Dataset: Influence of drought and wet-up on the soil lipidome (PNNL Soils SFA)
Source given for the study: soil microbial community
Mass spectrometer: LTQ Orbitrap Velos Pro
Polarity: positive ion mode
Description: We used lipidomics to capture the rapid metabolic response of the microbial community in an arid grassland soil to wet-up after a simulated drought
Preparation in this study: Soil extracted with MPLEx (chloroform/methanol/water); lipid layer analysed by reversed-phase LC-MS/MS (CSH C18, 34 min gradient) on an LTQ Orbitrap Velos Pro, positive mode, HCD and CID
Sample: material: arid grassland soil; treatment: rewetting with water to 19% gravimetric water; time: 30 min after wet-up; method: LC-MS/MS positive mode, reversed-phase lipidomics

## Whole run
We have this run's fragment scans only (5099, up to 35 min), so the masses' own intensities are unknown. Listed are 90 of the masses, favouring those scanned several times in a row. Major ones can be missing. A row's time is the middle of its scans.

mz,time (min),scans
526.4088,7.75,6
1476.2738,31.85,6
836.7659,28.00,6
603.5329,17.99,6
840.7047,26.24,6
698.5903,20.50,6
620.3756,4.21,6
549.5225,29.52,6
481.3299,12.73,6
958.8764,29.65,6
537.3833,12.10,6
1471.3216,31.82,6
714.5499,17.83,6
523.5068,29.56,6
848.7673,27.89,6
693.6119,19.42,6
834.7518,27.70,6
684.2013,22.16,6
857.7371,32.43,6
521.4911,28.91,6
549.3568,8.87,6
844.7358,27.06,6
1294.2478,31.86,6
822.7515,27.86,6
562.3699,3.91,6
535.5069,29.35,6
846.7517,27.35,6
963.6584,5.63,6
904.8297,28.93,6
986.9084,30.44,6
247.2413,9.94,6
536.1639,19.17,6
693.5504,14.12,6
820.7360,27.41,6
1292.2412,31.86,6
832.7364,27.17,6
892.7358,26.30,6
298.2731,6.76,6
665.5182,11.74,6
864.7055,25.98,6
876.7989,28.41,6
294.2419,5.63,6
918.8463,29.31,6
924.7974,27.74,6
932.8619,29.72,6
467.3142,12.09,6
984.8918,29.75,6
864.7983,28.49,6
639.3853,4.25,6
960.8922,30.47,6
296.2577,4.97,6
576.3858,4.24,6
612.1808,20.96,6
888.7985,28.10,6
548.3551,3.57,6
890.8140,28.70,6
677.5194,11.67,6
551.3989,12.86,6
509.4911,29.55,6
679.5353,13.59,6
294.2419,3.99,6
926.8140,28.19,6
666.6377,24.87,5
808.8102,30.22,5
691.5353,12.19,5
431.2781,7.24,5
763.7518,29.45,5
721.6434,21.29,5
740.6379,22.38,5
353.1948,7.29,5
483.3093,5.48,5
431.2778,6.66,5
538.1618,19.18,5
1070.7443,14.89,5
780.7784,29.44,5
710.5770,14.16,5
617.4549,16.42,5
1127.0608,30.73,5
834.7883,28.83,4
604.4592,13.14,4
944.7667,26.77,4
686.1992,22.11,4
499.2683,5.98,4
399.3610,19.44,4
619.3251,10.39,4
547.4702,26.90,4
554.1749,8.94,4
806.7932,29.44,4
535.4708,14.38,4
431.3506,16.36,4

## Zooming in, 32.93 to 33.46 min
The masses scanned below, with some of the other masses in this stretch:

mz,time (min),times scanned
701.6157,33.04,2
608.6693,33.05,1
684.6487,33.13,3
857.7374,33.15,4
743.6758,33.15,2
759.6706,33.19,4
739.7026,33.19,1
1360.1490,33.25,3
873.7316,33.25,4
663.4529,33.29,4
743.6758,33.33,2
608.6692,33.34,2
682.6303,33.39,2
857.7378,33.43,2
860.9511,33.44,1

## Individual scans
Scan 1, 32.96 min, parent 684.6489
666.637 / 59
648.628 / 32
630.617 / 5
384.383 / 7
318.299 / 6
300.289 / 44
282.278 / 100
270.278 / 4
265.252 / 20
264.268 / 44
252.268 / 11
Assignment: A weak lead: Cer 42:0;O4, C42H85NO5, [M+H]+. Estimated probability 0.52.
Assigned peaks: 666.637 C42H84NO4+ (loss of H2O) | 648.628 C42H82NO3+ (loss of 2 H2O) | 630.617 C42H80NO2+ (loss of 3 H2O) | 384.383 C24H50NO2+ | 318.299 C18H40NO3+ | 300.289 C18H38NO2+ | 282.278 C18H36NO+ | 270.278 C17H36NO+ | 265.252 C18H33O+ | 264.268 C18H34N+ | 252.268 C17H34N+

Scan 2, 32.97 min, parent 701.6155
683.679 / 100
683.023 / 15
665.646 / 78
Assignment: Ion formula probably C44H81N2O4+. This scan alone may not settle the call. Much of the strong signal is not assigned to this ion.

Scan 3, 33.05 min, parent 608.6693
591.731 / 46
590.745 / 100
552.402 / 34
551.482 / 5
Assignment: Likely inorganic or metal-containing ion. This scan alone may not settle the call. Estimated probability 0.78.

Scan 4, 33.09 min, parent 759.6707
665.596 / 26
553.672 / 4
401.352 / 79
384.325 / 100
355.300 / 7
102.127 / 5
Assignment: Formula candidates: C44H92N2O5P+ 0.19.

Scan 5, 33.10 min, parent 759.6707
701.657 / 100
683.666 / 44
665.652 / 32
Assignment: Formula candidates: C44H92N2O5P+ 0.08.

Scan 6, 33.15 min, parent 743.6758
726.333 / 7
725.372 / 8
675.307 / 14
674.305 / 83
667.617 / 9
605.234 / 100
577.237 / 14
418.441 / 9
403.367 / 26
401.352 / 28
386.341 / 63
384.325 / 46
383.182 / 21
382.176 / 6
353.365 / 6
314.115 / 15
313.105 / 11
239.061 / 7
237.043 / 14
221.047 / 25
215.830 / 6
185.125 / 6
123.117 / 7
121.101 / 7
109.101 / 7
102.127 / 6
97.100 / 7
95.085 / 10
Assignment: Composition C49H88N2NaO+; not identified further. This scan alone may not settle the call.

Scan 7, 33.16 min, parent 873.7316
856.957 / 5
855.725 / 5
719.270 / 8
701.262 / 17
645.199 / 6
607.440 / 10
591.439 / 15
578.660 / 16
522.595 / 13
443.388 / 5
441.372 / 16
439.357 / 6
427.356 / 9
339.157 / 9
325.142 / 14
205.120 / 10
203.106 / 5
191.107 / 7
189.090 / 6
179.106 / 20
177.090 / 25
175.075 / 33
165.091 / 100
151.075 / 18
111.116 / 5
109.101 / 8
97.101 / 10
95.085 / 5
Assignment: Fragments with one fitting formula: 111.116 C8H15+, 109.101 C8H13+, 97.101 C7H13+.

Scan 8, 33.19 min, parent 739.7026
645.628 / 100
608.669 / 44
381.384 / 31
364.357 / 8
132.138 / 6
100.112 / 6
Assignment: Formula candidates: C49H91N2O2+ 0.47. Fragments with one fitting formula: 132.138 C7H18NO+, 100.112 C6H14N+.

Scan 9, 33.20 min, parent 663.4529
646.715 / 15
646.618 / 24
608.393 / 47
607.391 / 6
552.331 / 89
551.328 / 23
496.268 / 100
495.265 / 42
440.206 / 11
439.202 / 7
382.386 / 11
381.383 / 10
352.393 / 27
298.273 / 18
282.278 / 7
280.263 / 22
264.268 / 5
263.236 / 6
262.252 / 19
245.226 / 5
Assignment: Composition C42H64O4P+; not identified further. Much of the strong signal is not assigned to this ion.

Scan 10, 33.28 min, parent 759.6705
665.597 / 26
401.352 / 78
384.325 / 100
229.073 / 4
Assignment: Formula candidates: C44H92N2O5P+ 0.16.

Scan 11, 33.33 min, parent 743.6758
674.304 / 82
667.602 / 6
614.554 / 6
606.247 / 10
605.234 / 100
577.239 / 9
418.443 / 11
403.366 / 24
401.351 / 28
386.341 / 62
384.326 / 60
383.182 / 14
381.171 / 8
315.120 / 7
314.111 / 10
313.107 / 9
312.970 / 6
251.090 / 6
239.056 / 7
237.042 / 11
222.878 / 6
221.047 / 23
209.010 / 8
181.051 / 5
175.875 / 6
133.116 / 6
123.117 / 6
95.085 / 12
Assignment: Ion formula probably C49H88N2NaO+. This scan alone may not settle the call.

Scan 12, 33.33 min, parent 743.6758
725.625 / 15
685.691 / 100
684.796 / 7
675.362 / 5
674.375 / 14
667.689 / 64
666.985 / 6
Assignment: Ion formula probably C49H88N2NaO+. This scan alone may not settle the call. Much of the strong signal is not assigned to this ion.

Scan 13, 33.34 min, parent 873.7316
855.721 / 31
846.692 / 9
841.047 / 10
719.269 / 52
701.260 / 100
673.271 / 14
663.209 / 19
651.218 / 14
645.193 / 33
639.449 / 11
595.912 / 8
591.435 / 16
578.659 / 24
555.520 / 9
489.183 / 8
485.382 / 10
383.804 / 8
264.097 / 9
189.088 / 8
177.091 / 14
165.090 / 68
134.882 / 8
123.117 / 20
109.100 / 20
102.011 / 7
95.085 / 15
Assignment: Precursor loses H2O to 855.721. Fragments with one fitting formula: 123.117 C9H15+, 109.100 C8H13+, 95.085 C7H11+.

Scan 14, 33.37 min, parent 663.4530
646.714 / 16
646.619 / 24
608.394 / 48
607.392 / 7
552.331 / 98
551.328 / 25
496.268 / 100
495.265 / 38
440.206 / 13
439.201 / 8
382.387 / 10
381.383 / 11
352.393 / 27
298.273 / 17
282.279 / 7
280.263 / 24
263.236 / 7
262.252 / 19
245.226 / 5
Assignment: Composition C42H64O4P+; not identified further. Much of the strong signal is not assigned to this ion.

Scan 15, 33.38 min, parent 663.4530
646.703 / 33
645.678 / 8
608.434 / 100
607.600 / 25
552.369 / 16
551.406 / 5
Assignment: Likely Tris(2,4-di-tert-butylphenyl)phosphate, CC(C)(C)c1ccc(OP(=O)(Oc2ccc(C(C)(C)C)cc2C(C)(C)C)Oc2ccc(C(C)(C)C)cc2C(C)(C)C)c(C(C)(C)C)c1 (C42H63O4P, [M+H]+). This scan alone may not settle the call. Estimated probability 0.77.
Possible structures for C42H63O4P [M+H]+ (probability): 0.77 Tris(2,4-di-tert-butylphenyl)phosphate, CC(C)(C)c1ccc(OP(=O)(Oc2ccc(C(C)(C)C)cc2C(C)(C)C)Oc2ccc(C(C)(C)C)cc2C(C)(C)C)c(C(C)(C)C)c1 | 0.23 none of these
Assigned peaks: 608.434 C39H61O3P+• | 552.369 C35H53O3P+•

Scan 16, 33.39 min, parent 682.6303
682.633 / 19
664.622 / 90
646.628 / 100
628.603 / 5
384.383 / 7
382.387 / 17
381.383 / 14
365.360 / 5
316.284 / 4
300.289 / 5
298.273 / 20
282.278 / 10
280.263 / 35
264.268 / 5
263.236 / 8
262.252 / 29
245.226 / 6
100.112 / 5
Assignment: Ion formula probably C42H84NO5+. Estimated probability 0.86. Likely class: Sphingolipids.
Assigned peaks: 682.633 precursor | 664.622 C42H82NO4+ (loss of H2O) | 628.603 C42H78NO2+ (loss of 3 H2O) | 384.383 C24H50NO2+ | 316.284 C18H38NO3+ | 300.289 C18H38NO2+ | 298.273 C18H36NO2+ | 282.278 C18H36NO+ | 280.263 C18H34NO+ | 264.268 C18H34N+ | 263.236 C18H31O+ | 262.252 C18H32N+ | 245.226 C18H29+ | 100.112 C6H14N+

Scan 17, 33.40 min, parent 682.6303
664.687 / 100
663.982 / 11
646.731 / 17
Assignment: Likely inorganic or metal-containing ion. Estimated probability 0.80.

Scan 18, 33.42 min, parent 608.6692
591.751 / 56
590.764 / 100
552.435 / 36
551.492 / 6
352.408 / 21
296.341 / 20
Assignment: Likely inorganic or metal-containing ion. This scan alone may not settle the call. Estimated probability 0.78.

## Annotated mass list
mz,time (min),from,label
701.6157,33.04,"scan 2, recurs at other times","tentatively C44H81N2O4+ (the spectrum may be mixed) (perhaps background, or a peak's tail)"
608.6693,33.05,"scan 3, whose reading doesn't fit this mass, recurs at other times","not assigned (perhaps background, or a peak's tail)"
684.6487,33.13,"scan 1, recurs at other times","tentatively Cer 42:0;O4, C42H85NO5 [M+H]+ (perhaps background, or a peak's tail)"
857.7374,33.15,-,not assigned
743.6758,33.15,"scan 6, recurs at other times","probably C49H88N2NaO+ (perhaps background, or a peak's tail)"
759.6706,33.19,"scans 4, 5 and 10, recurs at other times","not assigned (perhaps background, or a peak's tail)"
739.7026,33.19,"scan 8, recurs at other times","not assigned (perhaps background, or a peak's tail)"
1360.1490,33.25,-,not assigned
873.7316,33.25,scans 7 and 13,not assigned
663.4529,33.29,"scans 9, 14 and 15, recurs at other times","likely Tris(2,4-di-tert-butylphenyl)phosphate, C42H63O4P [M+H]+, usually a lab contaminant (perhaps background, or a peak's tail)"
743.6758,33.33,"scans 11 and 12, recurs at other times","tentatively C49H88N2NaO+ (perhaps background, or a peak's tail)"
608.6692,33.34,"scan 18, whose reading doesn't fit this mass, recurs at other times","not assigned (perhaps background, or a peak's tail)"
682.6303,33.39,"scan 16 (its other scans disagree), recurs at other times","tentatively C42H84NO5+ (perhaps background, or a peak's tail)"
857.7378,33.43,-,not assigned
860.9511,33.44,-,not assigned